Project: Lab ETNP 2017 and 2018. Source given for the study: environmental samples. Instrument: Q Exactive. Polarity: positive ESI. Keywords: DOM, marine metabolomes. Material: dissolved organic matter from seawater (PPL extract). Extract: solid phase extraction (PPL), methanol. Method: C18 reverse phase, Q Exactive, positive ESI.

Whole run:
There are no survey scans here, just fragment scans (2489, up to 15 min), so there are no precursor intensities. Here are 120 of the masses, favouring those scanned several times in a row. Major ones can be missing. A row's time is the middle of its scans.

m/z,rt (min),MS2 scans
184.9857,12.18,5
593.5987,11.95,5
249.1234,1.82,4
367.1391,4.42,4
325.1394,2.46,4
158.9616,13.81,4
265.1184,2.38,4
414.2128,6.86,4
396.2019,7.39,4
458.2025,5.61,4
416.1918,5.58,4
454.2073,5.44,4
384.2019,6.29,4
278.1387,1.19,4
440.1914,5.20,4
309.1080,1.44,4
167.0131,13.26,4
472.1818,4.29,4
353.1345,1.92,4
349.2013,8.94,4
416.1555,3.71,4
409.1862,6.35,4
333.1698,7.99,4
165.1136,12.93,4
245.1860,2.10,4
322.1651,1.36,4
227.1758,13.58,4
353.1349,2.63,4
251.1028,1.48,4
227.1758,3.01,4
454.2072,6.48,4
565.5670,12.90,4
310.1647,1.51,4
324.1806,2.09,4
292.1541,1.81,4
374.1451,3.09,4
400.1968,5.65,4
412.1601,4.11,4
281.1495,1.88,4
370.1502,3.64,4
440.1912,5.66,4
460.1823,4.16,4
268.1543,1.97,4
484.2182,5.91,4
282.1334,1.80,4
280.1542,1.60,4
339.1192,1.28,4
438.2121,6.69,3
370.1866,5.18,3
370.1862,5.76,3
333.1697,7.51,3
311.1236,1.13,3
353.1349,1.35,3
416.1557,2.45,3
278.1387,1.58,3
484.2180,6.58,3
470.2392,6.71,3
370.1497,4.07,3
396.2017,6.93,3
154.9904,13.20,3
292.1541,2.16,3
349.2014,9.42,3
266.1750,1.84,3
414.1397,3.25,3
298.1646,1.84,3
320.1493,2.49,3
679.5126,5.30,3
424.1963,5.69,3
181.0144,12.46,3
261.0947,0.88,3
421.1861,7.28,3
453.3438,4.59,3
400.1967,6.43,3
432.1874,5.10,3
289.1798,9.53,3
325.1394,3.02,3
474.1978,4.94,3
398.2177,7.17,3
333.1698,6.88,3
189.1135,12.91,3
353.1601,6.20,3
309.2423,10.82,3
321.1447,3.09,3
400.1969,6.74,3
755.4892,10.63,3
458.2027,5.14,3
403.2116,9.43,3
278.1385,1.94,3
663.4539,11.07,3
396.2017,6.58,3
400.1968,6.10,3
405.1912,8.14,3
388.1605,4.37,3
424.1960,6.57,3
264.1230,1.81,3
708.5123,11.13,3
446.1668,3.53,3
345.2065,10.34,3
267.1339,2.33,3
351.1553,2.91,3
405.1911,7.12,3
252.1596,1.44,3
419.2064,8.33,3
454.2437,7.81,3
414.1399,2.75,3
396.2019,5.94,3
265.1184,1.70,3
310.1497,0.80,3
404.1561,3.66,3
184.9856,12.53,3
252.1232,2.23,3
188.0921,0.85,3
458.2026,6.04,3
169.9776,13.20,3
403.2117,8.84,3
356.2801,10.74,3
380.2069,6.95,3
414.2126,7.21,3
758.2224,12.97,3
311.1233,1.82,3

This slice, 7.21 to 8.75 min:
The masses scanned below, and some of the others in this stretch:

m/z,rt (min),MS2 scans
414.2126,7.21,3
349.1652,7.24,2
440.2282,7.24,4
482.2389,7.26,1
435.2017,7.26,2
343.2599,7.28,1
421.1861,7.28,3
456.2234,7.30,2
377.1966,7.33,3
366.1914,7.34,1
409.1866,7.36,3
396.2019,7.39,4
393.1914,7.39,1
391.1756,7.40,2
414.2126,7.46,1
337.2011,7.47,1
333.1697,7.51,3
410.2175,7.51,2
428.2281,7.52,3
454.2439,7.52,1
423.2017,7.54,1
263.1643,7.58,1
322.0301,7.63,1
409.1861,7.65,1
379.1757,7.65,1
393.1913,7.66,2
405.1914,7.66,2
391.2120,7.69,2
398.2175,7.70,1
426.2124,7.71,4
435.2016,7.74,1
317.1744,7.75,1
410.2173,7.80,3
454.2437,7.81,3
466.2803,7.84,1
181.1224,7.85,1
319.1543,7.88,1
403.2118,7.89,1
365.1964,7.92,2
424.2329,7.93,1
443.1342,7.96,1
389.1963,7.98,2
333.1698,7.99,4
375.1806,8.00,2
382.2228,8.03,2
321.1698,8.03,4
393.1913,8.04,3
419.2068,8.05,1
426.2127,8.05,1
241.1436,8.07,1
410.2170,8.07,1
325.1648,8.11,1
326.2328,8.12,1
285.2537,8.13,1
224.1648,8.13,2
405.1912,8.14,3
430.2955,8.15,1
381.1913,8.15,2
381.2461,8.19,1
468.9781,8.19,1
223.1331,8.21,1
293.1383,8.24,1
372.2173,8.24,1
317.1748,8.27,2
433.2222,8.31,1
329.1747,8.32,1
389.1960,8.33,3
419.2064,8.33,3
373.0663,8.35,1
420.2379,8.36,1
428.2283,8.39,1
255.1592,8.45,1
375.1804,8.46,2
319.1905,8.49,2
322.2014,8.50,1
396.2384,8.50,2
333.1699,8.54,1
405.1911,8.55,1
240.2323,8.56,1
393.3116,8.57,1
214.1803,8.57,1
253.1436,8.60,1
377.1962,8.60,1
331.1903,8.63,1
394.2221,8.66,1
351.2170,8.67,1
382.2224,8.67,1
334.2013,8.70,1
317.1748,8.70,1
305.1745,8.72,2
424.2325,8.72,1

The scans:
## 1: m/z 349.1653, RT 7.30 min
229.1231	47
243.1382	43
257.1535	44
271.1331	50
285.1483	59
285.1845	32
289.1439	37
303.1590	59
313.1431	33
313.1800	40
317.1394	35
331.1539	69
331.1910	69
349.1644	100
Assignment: Ion C19H25O6+, likely [M+H]+ of C19H24O6; structure open.
Peaks: 229.1231 = C15H17O2+ | 243.1382 = C16H19O2+ | 257.1535 = C17H21O2+ (C2H4O4 lost) | 271.1331 = C17H19O3+ (C2H6O3 lost) | 285.1483 = C18H21O3+ (CH2O2 + H2O lost) | 289.1439 = C17H21O4+ (C2H4O2 lost) | 303.1590 = C18H23O4+ (CH2O2 lost) | 313.1431 = C19H21O4+ (2 H2O lost) | 317.1394 = C18H21O5+ (CH4O lost) | 331.1539 = C19H23O5+ (H2O lost) | 349.1644 = precursor

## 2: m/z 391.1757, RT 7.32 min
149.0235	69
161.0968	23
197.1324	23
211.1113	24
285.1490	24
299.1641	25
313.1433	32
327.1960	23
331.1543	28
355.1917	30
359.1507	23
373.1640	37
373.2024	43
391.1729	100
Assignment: Losses from the precursor: H2O to 373.1640, CH4O to 359.1507, C2H4O2 to 331.1543, C6H12O6 to 211.1113.

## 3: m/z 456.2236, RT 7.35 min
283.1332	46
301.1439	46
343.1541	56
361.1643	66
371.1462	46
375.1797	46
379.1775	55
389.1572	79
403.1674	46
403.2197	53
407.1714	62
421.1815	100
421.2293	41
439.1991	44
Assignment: Composition C22H34NO9+; not identified further. This scan alone may not settle the call.
Peaks: 343.1541 = C20H23O5+ | 361.1643 = C20H25O6+ | 375.1797 = C21H27O6+ | 403.2197 = C19H33NO8+• | 407.1714 = C21H27O8+

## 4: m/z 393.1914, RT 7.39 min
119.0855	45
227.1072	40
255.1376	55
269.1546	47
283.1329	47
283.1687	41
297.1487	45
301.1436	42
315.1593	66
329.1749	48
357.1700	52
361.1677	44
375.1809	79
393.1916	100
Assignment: Ion C21H29O7+, likely [M+H]+ of C21H28O7; structure open.
Peaks: 119.0855 = C9H11+ | 227.1072 = C15H15O2+ | 255.1376 = C17H19O2+ | 269.1546 = C18H21O2+ | 283.1329 = C18H19O3+ | 283.1687 = C19H23O2+ | 297.1487 = C19H21O3+ | 301.1436 = C18H21O4+ (C3H8O3 lost) | 315.1593 = C19H23O4+ (C2H6O3 lost) | 329.1749 = C20H25O4+ (CH2O2 + H2O lost) | 357.1700 = C21H25O5+ (2 H2O lost) | 375.1809 = C21H27O6+ (H2O lost) | 393.1916 = precursor

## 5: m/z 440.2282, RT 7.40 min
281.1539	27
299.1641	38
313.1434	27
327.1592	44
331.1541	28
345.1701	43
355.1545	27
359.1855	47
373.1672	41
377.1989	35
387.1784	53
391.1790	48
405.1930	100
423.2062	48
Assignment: Ion C22H34NO8+, likely [M+NH4]+ of C22H30O8; structure open.
Peaks: 281.1539 = C19H21O2+ | 299.1641 = C19H23O3+ | 313.1434 = C19H21O4+ | 327.1592 = C20H23O4+ | 331.1541 = C19H23O5+ | 345.1701 = C20H25O5+ | 355.1545 = C21H23O5+ | 359.1855 = C21H27O5+

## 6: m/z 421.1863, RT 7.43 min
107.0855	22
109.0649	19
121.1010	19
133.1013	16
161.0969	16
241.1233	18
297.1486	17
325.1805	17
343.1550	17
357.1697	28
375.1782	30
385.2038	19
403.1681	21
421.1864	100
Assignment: Ion formula probably C22H29O8+.
Peaks: 107.0855 = C8H11+ | 109.0649 = C7H9O+ | 121.1010 = C9H13+ | 133.1013 = C10H13+ | 161.0969 = C11H13O+ | 241.1233 = C16H17O2+ | 297.1486 = C19H21O3+ | 325.1805 = C21H25O3+ (CH4O5 lost) | 343.1550 = C20H23O5+ (C2H6O3 lost) | 357.1697 = C21H25O5+ (CH2O2 + H2O lost) | 421.1864 = precursor

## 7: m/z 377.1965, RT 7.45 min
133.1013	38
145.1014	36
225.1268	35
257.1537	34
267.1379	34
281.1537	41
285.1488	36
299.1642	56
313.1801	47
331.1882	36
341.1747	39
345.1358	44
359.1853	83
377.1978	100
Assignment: Ion C21H29O6+, likely [M+H]+ of C21H28O6; structure open.
Ranked candidates for C21H28O6 [M+H]+: picrasin B, COC1=C(C)C2CC(=O)OC3CC4C(C)CC(O)C(=O)C4(C)C(C1=O)C32C, p=0.17 | 12alpha-Hydroxy-13,18-dehydroparain, C=C1C(O)C(O)C2C3(C)C(=O)C(OC)=CC(C)C3CC3OC(=O)CC1C32C, p=0.11 | none of these, p=0.72
Peaks: 133.1013 = C10H13+ | 145.1014 = C11H13+ | 225.1268 = C16H17O+ | 257.1537 = C17H21O2+ | 267.1379 = C18H19O2+ | 281.1537 = C19H21O2+ | 285.1488 = C18H21O3+ (C3H8O3 lost) | 299.1642 = C19H23O3+ (C2H6O3 lost) | 313.1801 = C20H25O3+ (CH2O2 + H2O lost) | 341.1747 = C21H25O4+ (2 H2O lost) | 359.1853 = C21H27O5+ (H2O lost) | 377.1978 = precursor

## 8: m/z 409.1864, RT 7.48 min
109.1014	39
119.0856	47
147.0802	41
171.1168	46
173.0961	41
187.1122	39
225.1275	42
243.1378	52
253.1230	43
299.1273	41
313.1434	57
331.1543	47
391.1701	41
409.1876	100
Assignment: Ion C21H29O8+, likely [M+H]+ of C21H28O8; structure open. This scan alone may not settle the call.
Peaks: 109.1014 = C8H13+ | 119.0856 = C9H11+ | 147.0802 = C10H11O+ | 171.1168 = C13H15+ | 173.0961 = C12H13O+ | 187.1122 = C13H15O+ | 225.1275 = C16H17O+ | 243.1378 = C16H19O2+ | 299.1273 = C18H19O4+ | 313.1434 = C19H21O4+ | 331.1543 = C19H23O5+ (C2H6O3 lost) | 409.1876 = precursor

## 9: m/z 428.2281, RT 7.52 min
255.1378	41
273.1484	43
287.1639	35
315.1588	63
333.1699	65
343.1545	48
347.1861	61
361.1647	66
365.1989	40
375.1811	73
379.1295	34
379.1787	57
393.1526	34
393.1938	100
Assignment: Ion C21H34NO8+, likely [M+NH4]+ of C21H30O8; structure open.
Peaks: 287.1639 = C18H23O3+ | 315.1588 = C19H23O4+ | 333.1699 = C19H25O5+ | 343.1545 = C20H23O5+ | 347.1861 = C20H27O5+ | 361.1647 = C20H25O6+ | 375.1811 = C21H27O6+ (2 H2O + NH3 lost)

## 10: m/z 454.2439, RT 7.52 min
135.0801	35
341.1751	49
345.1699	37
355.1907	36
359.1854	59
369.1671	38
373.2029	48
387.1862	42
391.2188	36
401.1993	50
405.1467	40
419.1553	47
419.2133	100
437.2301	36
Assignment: Composition C23H36NO8+; not identified further.
Peaks: 135.0801 = C9H11O+ | 341.1751 = C21H25O4+ | 345.1699 = C20H25O5+ | 355.1907 = C22H27O4+ | 359.1854 = C21H27O5+ | 373.2029 = C22H29O5+

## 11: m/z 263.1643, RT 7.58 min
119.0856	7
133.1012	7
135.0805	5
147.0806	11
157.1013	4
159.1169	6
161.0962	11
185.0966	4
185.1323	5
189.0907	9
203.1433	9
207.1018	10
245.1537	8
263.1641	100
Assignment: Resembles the [M+H]+ spectrum of Terrecyclic Acid (C=C1C(=O)CC2C3CCC(C(=O)O)C12CC3(C)C, m/z 249.1485); the precursor differs by +CH2. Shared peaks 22, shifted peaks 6. Ion C16H23O3+, neutral C16H22O3. Treat the relationship as a lead only.
Peaks: 119.0856 = C9H11+ | 133.1012 = C10H13+ | 147.0806 = C10H11O+ | 157.1013 = C12H13+ | 159.1169 = C12H15+ | 161.0962 = C11H13O+ | 185.1323 = C14H17+ (C2H6O3 lost) | 189.0907 = C12H13O2+ (C4H10O lost) | 203.1433 = C14H19O+ (C2H4O2 lost) | 207.1018 = C12H15O3+ (C4H8 lost) | 245.1537 = C16H21O2+ (H2O lost) | 263.1641 = precursor

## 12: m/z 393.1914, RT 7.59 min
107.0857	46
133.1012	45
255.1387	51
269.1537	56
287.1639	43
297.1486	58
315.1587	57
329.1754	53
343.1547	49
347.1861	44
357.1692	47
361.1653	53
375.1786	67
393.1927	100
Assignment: Ion C21H29O7+, likely [M+H]+ of C21H28O7; structure open.
Peaks: 107.0857 = C8H11+ | 133.1012 = C10H13+ | 255.1387 = C17H19O2+ | 269.1537 = C18H21O2+ | 287.1639 = C18H23O3+ | 297.1486 = C19H21O3+ | 315.1587 = C19H23O4+ (C2H6O3 lost) | 329.1754 = C20H25O4+ (CH2O2 + H2O lost) | 343.1547 = C20H23O5+ | 347.1861 = C20H27O5+ (CH2O2 lost) | 357.1692 = C21H25O5+ (2 H2O lost) | 361.1653 = C20H25O6+ (CH4O lost) | 375.1786 = C21H27O6+ (H2O lost) | 393.1927 = precursor

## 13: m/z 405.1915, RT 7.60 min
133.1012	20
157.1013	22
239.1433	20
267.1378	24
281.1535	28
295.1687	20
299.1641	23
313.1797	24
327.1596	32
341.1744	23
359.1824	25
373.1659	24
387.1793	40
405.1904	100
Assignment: Ion C22H29O7+, likely [M+H]+ of C22H28O7; structure open.
Peaks: 133.1012 = C10H13+ | 157.1013 = C12H13+ | 239.1433 = C17H19O+ | 267.1378 = C18H19O2+ | 281.1535 = C19H21O2+ | 295.1687 = C20H23O2+ | 299.1641 = C19H23O3+ | 313.1797 = C20H25O3+ (C2H4O4 lost) | 327.1596 = C20H23O4+ (C2H6O3 lost) | 341.1744 = C21H25O4+ (CH2O2 + H2O lost) | 373.1659 = C21H25O6+ (CH4O lost) | 387.1793 = C22H27O6+ (H2O lost) | 405.1904 = precursor

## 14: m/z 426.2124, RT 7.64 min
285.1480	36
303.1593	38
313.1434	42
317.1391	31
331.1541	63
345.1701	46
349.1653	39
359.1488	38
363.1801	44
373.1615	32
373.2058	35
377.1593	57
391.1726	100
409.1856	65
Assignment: Ion C21H32NO8+, likely [M+NH4]+ of C21H28O8; structure open.
Peaks: 285.1480 = C18H21O3+ | 303.1593 = C18H23O4+ | 313.1434 = C19H21O4+ | 317.1391 = C18H21O5+ | 331.1541 = C19H23O5+ | 345.1701 = C20H25O5+ | 349.1653 = C19H25O6+ (C2H7NO2 lost) | 359.1488 = C20H23O6+ | 363.1801 = C20H27O6+ (CH5NO2 lost) | 377.1593 = C20H25O7+ | 409.1856 = C21H29O8+ (NH3 lost)

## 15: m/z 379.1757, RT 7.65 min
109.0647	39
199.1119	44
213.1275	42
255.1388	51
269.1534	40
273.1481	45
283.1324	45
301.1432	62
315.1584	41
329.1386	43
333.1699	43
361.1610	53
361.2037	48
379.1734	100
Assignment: Ion C20H27O7+, likely [M+H]+ of C20H26O7; structure open.
Peaks: 109.0647 = C7H9O+ | 199.1119 = C14H15O+ | 213.1275 = C15H17O+ | 255.1388 = C17H19O2+ | 269.1534 = C18H21O2+ | 273.1481 = C17H21O3+ | 283.1324 = C18H19O3+ | 301.1432 = C18H21O4+ (C2H6O3 lost) | 315.1584 = C19H23O4+ (CH2O2 + H2O lost) | 329.1386 = C19H21O5+ | 333.1699 = C19H25O5+ (CH2O2 lost) | 379.1734 = precursor

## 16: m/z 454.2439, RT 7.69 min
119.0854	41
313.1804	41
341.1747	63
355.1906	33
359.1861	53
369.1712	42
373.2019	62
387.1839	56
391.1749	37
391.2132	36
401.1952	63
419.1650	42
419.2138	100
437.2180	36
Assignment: Ion C23H36NO8+, likely [M+NH4]+ of C23H32O8; structure open. Likely class: Prenol lipids.
Peaks: 119.0854 = C9H11+ | 313.1804 = C20H25O3+ | 341.1747 = C21H25O4+ | 355.1906 = C22H27O4+ | 359.1861 = C21H27O5+ | 369.1712 = C22H25O5+ | 373.2019 = C22H29O5+ | 391.1749 = C21H27O7+ | 391.2132 = C22H31O6+ (CH5NO2 lost) | 401.1952 = C23H29O6+ (2 H2O + NH3 lost) | 437.2180 = C23H33O8+ (NH3 lost)

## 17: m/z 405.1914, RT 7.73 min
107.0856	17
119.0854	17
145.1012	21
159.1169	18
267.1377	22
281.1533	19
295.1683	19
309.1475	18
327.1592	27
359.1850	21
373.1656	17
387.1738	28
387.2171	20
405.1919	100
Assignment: Ion C22H29O7+, likely [M+H]+ of C22H28O7; structure open.
Peaks: 107.0856 = C8H11+ | 119.0854 = C9H11+ | 145.1012 = C11H13+ | 159.1169 = C12H15+ | 267.1377 = C18H19O2+ | 281.1533 = C19H21O2+ | 295.1683 = C20H23O2+ | 309.1475 = C20H21O3+ | 327.1592 = C20H23O4+ (C2H6O3 lost) | 359.1850 = C21H27O5+ (CH2O2 lost) | 373.1656 = C21H25O6+ (CH4O lost) | 405.1919 = precursor

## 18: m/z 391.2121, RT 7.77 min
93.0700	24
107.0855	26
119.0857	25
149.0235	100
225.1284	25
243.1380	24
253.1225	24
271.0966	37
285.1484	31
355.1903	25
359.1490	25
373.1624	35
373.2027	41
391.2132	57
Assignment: Ion C22H31O6+, likely [M+H]+ of C22H30O6; structure open.
Ranked candidates for C22H30O6 [M+H]+: Neoquassin, COC1=CC(C)C2CC3OC(O)CC4C(C)=C(OC)C(=O)C(C2(C)C1=O)C34C, p=0.38 | C=C1C(=O)C23CC1CCC2C12C(O)OC(OCC)C1C(C)(C)CCC2OC3=O, p=0.04 | CCOC1OC(=O)C23CCC(C)C(C)(CCC4=CC(=O)OC4)C2CCC2OC213, p=0.04 | C=C1C(=O)C23CC1CCC2C12C(CCC(C)(C)C1C(O)OC2OCC)OC3=O, p=0.04 | none of these, p=0.50
Peaks: 93.0700 = C7H9+ | 107.0855 = C8H11+ | 119.0857 = C9H11+ | 149.0235 = C8H5O3+ | 225.1284 = C16H17O+ | 243.1380 = C16H19O2+ | 285.1484 = C18H21O3+ | 355.1903 = C22H27O4+ (2 H2O lost) | 373.2027 = C22H29O5+ (H2O lost) | 391.2132 = precursor

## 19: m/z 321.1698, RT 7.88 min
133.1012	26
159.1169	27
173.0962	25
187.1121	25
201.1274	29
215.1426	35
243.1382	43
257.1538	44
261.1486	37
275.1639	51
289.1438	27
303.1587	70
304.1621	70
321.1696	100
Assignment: Ion C18H25O5+, likely [M+H]+ of C18H24O5; structure open.
Peaks: 133.1012 = C10H13+ | 159.1169 = C12H15+ | 173.0962 = C12H13O+ | 187.1121 = C13H15O+ | 201.1274 = C14H17O+ | 215.1426 = C15H19O+ | 243.1382 = C16H19O2+ (C2H6O3 lost) | 257.1538 = C17H21O2+ (CH2O2 + H2O lost) | 261.1486 = C16H21O3+ (C2H4O2 lost) | 275.1639 = C17H23O3+ (CH2O2 lost) | 289.1438 = C17H21O4+ (CH4O lost) | 303.1587 = C18H23O4+ (H2O lost) | 321.1696 = precursor

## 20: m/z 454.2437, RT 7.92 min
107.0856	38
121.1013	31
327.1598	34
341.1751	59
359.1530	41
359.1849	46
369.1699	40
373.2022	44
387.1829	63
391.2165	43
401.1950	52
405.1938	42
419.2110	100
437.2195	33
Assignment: Ion C23H36NO8+, likely [M+NH4]+ of C23H32O8; structure open. Likely class: Prenol lipids.
Peaks: 107.0856 = C8H11+ | 121.1013 = C9H13+ | 327.1598 = C20H23O4+ | 341.1751 = C21H25O4+ | 359.1849 = C21H27O5+ | 369.1699 = C22H25O5+ | 373.2022 = C22H29O5+ | 401.1950 = C23H29O6+ (2 H2O + NH3 lost)

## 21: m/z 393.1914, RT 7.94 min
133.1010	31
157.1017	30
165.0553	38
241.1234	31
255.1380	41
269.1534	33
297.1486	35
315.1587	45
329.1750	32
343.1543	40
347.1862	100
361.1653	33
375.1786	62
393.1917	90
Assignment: Ion C21H29O7+, likely [M+H]+ of C21H28O7; structure open.
Peaks: 133.1010 = C10H13+ | 157.1017 = C12H13+ | 165.0553 = C9H9O3+ | 241.1234 = C16H17O2+ | 255.1380 = C17H19O2+ | 269.1534 = C18H21O2+ | 297.1486 = C19H21O3+ | 315.1587 = C19H23O4+ (C2H6O3 lost) | 329.1750 = C20H25O4+ (CH2O2 + H2O lost) | 343.1543 = C20H23O5+ | 347.1862 = C20H27O5+ (CH2O2 lost) | 361.1653 = C20H25O6+ (CH4O lost) | 393.1917 = precursor

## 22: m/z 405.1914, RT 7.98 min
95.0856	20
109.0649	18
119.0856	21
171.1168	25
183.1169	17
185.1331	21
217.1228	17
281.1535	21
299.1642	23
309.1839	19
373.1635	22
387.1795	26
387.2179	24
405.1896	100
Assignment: Ion C22H29O7+, likely [M+H]+ of C22H28O7; structure open.
Peaks: 95.0856 = C7H11+ | 109.0649 = C7H9O+ | 119.0856 = C9H11+ | 171.1168 = C13H15+ | 183.1169 = C14H15+ | 185.1331 = C14H17+ | 217.1228 = C14H17O2+ | 281.1535 = C19H21O2+ | 299.1642 = C19H23O3+ | 309.1839 = C21H25O2+ (CH4O5 lost) | 373.1635 = C21H25O6+ (CH4O lost) | 387.1795 = C22H27O6+ (H2O lost) | 405.1896 = precursor

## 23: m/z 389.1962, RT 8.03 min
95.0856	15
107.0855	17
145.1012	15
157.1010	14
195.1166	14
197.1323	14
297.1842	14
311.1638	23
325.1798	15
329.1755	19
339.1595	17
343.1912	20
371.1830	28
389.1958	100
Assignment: Composition C22H29O6+; not identified further.
Peaks: 95.0856 = C7H11+ | 107.0855 = C8H11+ | 145.1012 = C11H13+ | 157.1010 = C12H13+ | 195.1166 = C15H15+ | 197.1323 = C15H17+ | 297.1842 = C20H25O2+ (C2H4O4 lost) | 311.1638 = C20H23O3+ (C2H6O3 lost) | 325.1798 = C21H25O3+ (CH2O2 + H2O lost) | 329.1755 = C20H25O4+ (C2H4O2 lost) | 339.1595 = C21H23O4+ | 343.1912 = C21H27O4+ (CH2O2 lost) | 389.1958 = precursor

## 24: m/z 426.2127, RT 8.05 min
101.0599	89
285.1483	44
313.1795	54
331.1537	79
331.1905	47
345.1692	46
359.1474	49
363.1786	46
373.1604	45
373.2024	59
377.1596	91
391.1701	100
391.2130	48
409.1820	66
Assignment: Ion C21H32NO8+, likely [M+NH4]+ of C21H28O8; structure open.
Peaks: 101.0599 = C5H9O2+ | 285.1483 = C18H21O3+ | 313.1795 = C20H25O3+ | 331.1537 = C19H23O5+ | 331.1905 = C20H27O4+ (CH5NO4 lost) | 345.1692 = C20H25O5+ | 359.1474 = C20H23O6+ | 377.1596 = C20H25O7+

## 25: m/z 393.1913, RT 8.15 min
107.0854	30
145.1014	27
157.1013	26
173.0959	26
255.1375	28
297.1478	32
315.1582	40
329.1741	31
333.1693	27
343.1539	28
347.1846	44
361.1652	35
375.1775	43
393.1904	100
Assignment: Ion C21H29O7+, likely [M+H]+ of C21H28O7; structure open.
Peaks: 107.0854 = C8H11+ | 145.1014 = C11H13+ | 157.1013 = C12H13+ | 173.0959 = C12H13O+ | 255.1375 = C17H19O2+ | 297.1478 = C19H21O3+ | 315.1582 = C19H23O4+ (C2H6O3 lost) | 329.1741 = C20H25O4+ (CH2O2 + H2O lost) | 333.1693 = C19H25O5+ (C2H4O2 lost) | 343.1539 = C20H23O5+ | 347.1846 = C20H27O5+ (CH2O2 lost) | 361.1652 = C20H25O6+ (CH4O lost) | 393.1904 = precursor

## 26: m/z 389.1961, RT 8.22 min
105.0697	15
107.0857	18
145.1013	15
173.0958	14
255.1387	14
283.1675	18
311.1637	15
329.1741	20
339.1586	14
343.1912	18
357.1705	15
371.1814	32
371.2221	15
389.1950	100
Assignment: Composition C22H29O6+; not identified further.
Peaks: 105.0697 = C8H9+ | 107.0857 = C8H11+ | 145.1013 = C11H13+ | 173.0958 = C12H13O+ | 255.1387 = C17H19O2+ | 311.1637 = C20H23O3+ (C2H6O3 lost) | 329.1741 = C20H25O4+ (C2H4O2 lost) | 339.1586 = C21H23O4+ | 343.1912 = C21H27O4+ (CH2O2 lost) | 357.1705 = C21H25O5+ (CH4O lost) | 389.1950 = precursor

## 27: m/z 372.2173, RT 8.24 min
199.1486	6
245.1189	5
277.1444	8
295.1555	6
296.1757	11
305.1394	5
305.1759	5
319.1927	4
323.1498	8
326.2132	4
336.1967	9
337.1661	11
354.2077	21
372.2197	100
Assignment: Losses from the precursor: H2O to 354.2077, 2 H2O to 336.1967.

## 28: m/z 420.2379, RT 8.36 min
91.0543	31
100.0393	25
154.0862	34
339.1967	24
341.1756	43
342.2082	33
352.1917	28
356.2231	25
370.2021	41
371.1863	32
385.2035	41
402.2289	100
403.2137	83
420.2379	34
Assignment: Composition C23H34NO6+; not identified further.
Peaks: 91.0543 = C7H7+ | 100.0393 = C4H6NO2+ | 154.0862 = C8H12NO2+ | 339.1967 = C22H27O3+ | 341.1756 = C21H25O4+ | 352.1917 = C22H26NO3+ | 356.2231 = C22H30NO3+ (CH2O2 + H2O lost) | 370.2021 = C22H28NO4+ | 371.1863 = C22H27O5+ | 402.2289 = C23H32NO5+ (H2O lost) | 420.2379 = precursor

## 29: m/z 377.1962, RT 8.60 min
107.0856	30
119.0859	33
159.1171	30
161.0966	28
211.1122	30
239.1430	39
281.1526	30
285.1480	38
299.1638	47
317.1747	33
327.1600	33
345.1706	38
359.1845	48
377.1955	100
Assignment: Composition C21H29O6+; not identified further. Likely class: Prenol lipids.
Peaks: 107.0856 = C8H11+ | 119.0859 = C9H11+ | 159.1171 = C12H15+ | 161.0966 = C11H13O+ | 211.1122 = C15H15O+ | 239.1430 = C17H19O+ | 281.1526 = C19H21O2+ | 285.1480 = C18H21O3+ (C3H8O3 lost) | 299.1638 = C19H23O3+ (C2H6O3 lost) | 317.1747 = C19H25O4+ (C2H4O2 lost) | 327.1600 = C20H23O4+ | 345.1706 = C20H25O5+ (CH4O lost) | 359.1845 = C21H27O5+ (H2O lost) | 377.1955 = precursor

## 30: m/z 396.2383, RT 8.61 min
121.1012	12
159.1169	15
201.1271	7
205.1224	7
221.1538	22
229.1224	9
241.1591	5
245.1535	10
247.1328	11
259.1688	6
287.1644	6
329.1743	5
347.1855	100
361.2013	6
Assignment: Ion C21H34NO6+, likely [M+NH4]+ of C21H30O6; structure open.
Peaks: 121.1012 = C9H13+ | 159.1169 = C12H15+ | 201.1271 = C14H17O+ | 205.1224 = C13H17O2+ | 221.1538 = C14H21O2+ | 245.1535 = C16H21O2+ | 247.1328 = C15H19O3+ | 259.1688 = C17H23O2+ | 287.1644 = C18H23O3+ | 329.1743 = C20H25O4+ | 347.1855 = C20H27O5+ | 361.2013 = C21H29O5+ (H2O + NH3 lost)

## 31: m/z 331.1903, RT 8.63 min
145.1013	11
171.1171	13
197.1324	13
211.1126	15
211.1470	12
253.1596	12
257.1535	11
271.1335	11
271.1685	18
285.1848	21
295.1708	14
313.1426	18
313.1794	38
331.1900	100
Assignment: Composition C20H27O4+; not identified further.
Peaks: 145.1013 = C11H13+ | 171.1171 = C13H15+ | 197.1324 = C15H17+ | 211.1126 = C15H15O+ | 253.1596 = C18H21O+ (C2H6O3 lost) | 257.1535 = C17H21O2+ (C3H6O2 lost) | 271.1335 = C17H19O3+ (C3H8O lost) | 271.1685 = C18H23O2+ (C2H4O2 lost) | 285.1848 = C19H25O2+ (CH2O2 lost) | 313.1794 = C20H25O3+ (H2O lost) | 331.1900 = precursor

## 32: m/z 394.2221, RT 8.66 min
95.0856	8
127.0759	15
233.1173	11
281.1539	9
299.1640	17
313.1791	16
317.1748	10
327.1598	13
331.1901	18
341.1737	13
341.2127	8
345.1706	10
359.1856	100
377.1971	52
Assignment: Ion C21H32NO6+, likely [M+NH4]+ of C21H28O6; structure open.
Peaks: 95.0856 = C7H11+ | 127.0759 = C7H11O2+ | 233.1173 = C14H17O3+ | 281.1539 = C19H21O2+ | 299.1640 = C19H23O3+ | 313.1791 = C20H25O3+ | 317.1748 = C19H25O4+ (C2H7NO2 lost) | 327.1598 = C20H23O4+ | 331.1901 = C20H27O4+ (CH5NO2 lost) | 341.1737 = C21H25O4+ (2 H2O + NH3 lost) | 345.1706 = C20H25O5+ | 359.1856 = C21H27O5+ (H2O + NH3 lost) | 377.1971 = C21H29O6+ (NH3 lost)

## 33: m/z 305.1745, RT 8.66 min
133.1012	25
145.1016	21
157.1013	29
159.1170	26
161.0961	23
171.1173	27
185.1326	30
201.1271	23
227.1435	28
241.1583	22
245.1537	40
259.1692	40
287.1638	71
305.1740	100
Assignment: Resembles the [M+H]+ spectrum of parthenolide (C=C1C(=O)OC2C1CCC(C)=CCCC1(C)OC21, m/z 249.1485); the precursor differs by +C3H4O. (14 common, 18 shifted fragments) Likely C18H24O4, observed as [M+H]+. The formula is firmer than the structure.
Peaks: 133.1012 = C10H13+ | 145.1016 = C11H13+ | 157.1013 = C12H13+ | 159.1170 = C12H15+ | 161.0961 = C11H13O+ | 171.1173 = C13H15+ | 185.1326 = C14H17+ | 201.1271 = C14H17O+ | 227.1435 = C16H19O+ (C2H6O3 lost) | 241.1583 = C17H21O+ (CH2O2 + H2O lost) | 245.1537 = C16H21O2+ (C2H4O2 lost) | 259.1692 = C17H23O2+ (CH2O2 lost) | 287.1638 = C18H23O3+ (H2O lost) | 305.1740 = precursor

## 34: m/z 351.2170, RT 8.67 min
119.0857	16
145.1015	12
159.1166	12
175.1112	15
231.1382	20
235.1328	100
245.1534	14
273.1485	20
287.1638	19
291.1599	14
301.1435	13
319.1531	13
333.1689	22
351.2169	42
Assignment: Composition C20H31O5+; not identified further.
Peaks: 119.0857 = C9H11+ | 145.1015 = C11H13+ | 159.1166 = C12H15+ | 175.1112 = C12H15O+ | 231.1382 = C15H19O2+ | 235.1328 = C14H19O3+ | 245.1534 = C16H21O2+ | 273.1485 = C17H21O3+ | 287.1638 = C18H23O3+ | 291.1599 = C17H23O4+ (C3H8O lost) | 351.2169 = precursor

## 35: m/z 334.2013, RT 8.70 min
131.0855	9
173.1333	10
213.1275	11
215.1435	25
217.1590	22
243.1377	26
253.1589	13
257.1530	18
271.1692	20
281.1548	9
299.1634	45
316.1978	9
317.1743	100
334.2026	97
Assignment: Ion C19H28NO4+, likely [M+NH4]+ of C19H24O4; structure open.
Peaks: 131.0855 = C10H11+ | 173.1333 = C13H17+ | 213.1275 = C15H17O+ | 215.1435 = C15H19O+ | 217.1590 = C15H21O+ | 243.1377 = C16H19O2+ (C3H9NO2 lost) | 253.1589 = C18H21O+ | 257.1530 = C17H21O2+ (C2H7NO2 lost) | 271.1692 = C18H23O2+ (CH5NO2 lost) | 281.1548 = C19H21O2+ (2 H2O + NH3 lost) | 299.1634 = C19H23O3+ (H2O + NH3 lost) | 317.1743 = C19H25O4+ (NH3 lost) | 334.2026 = precursor

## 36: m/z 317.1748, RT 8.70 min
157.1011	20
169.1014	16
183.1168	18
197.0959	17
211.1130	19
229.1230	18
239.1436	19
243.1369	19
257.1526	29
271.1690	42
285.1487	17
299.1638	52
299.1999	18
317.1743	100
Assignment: Appears at about the same time as scan 35, and the two masses fit one molecule, C19H24O4, as [M+NH4]+ there and [M+H]+ here. That would make the ion C19H25O4+.
Peaks: 157.1011 = C12H13+ | 169.1014 = C13H13+ | 183.1168 = C14H15+ | 197.0959 = C14H13O+ | 229.1230 = C15H17O2+ (C4H8O2 lost) | 239.1436 = C17H19O+ (C2H6O3 lost) | 257.1526 = C17H21O2+ (C2H4O2 lost) | 271.1690 = C18H23O2+ (CH2O2 lost) | 285.1487 = C18H21O3+ (CH4O lost) | 299.1638 = C19H23O3+ (H2O lost) | 317.1743 = precursor

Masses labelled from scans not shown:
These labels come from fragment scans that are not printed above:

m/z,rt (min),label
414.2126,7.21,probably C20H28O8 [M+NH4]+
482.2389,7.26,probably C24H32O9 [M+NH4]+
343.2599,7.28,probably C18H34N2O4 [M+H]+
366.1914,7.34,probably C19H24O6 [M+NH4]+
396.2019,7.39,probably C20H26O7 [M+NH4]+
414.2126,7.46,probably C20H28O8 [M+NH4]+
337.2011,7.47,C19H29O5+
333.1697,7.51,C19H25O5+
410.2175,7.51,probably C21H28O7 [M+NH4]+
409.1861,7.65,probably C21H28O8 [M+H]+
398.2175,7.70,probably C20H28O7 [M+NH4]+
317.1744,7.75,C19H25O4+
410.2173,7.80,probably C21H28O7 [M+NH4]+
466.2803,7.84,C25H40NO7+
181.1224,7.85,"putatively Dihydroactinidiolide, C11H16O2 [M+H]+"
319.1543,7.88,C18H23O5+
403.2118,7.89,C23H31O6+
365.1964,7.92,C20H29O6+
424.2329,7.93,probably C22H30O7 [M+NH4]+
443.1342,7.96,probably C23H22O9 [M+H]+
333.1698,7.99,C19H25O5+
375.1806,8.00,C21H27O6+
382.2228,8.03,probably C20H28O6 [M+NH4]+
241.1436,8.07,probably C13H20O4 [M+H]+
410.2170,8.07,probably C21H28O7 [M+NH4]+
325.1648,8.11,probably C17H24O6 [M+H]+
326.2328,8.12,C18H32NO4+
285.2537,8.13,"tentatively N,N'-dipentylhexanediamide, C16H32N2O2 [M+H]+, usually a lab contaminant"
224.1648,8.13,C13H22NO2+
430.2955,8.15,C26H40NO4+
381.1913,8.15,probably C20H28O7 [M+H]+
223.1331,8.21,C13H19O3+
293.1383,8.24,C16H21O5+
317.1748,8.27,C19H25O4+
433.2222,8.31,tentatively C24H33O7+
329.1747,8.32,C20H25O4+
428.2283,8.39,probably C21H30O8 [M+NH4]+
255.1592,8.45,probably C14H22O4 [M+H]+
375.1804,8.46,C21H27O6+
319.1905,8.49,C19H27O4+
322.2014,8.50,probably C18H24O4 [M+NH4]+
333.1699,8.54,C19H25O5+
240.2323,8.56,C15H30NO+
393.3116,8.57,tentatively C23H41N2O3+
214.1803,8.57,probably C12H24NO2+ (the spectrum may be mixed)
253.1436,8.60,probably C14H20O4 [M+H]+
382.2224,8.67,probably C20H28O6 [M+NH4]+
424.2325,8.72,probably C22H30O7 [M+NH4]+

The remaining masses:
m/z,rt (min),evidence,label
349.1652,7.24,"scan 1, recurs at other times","probably C19H24O6 [M+H]+ (perhaps background, or a peak's tail)"
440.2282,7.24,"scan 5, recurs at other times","probably C22H30O8 [M+NH4]+ (perhaps background, or a peak's tail)"
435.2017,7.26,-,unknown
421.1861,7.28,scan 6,tentatively C22H29O8+
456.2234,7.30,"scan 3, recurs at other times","probably C22H34NO9+ (perhaps background, or a peak's tail)"
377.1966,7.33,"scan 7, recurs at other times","probably C21H28O6 [M+H]+ (perhaps background, or a peak's tail)"
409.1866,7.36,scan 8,probably C21H28O8 [M+H]+
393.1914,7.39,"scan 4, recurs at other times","probably C21H28O7 [M+H]+ (perhaps background, or a peak's tail)"
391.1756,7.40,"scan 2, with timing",probably [M+H-H2O]+ of the molecule that gives 409.1866 (C21H28O8)
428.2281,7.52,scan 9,probably C21H30O8 [M+NH4]+
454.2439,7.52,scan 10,C23H36NO8+
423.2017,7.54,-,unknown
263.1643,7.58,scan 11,probably C16H22O3 [M+H]+
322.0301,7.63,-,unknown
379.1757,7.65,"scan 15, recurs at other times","probably C20H26O7 [M+H]+ (perhaps background, or a peak's tail)"
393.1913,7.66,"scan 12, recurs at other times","probably C21H28O7 [M+H]+ (perhaps background, or a peak's tail)"
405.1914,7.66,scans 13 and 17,probably C22H28O7 [M+H]+
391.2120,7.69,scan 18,probably C22H30O6 [M+H]+
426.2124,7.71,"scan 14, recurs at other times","probably C21H28O8 [M+NH4]+ (perhaps background, or a peak's tail)"
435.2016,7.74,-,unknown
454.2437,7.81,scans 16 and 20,probably C23H32O8 [M+NH4]+
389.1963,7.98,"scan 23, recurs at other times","C22H29O6+ (perhaps background, or a peak's tail)"
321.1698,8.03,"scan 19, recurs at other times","probably C18H24O5 [M+H]+ (perhaps background, or a peak's tail)"
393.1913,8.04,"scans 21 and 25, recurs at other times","probably C21H28O7 [M+H]+ (perhaps background, or a peak's tail)"
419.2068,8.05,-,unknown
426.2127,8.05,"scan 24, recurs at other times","probably C21H28O8 [M+NH4]+ (perhaps background, or a peak's tail)"
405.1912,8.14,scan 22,probably C22H28O7 [M+H]+
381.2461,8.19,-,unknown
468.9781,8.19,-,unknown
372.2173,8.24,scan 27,unknown
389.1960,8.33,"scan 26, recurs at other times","C22H29O6+ (perhaps background, or a peak's tail)"
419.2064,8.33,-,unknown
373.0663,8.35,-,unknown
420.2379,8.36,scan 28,C23H34NO6+
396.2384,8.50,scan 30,probably C21H30O6 [M+NH4]+
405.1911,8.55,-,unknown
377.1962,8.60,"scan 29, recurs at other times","C21H29O6+ (perhaps background, or a peak's tail)"
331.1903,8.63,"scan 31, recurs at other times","C20H27O4+ (perhaps background, or a peak's tail)"
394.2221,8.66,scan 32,probably C21H28O6 [M+NH4]+
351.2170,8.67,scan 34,C20H31O5+
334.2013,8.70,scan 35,probably C19H24O4 [M+NH4]+
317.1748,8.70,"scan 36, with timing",probably [M+H]+ of the molecule that gives 334.2013 (C19H24O4)
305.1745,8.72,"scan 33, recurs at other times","probably C18H24O4 [M+H]+ (perhaps background, or a peak's tail)"

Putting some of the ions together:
- At 7.36 min, 2 masses probably come from one molecule, C21H28O8: 409.1866 [M+H]+ and 391.1756 [M+H-H2O]+.
- At 8.70 min, 2 masses probably come from one molecule, C19H24O4: 334.2013 [M+NH4]+ and 317.1748 [M+H]+.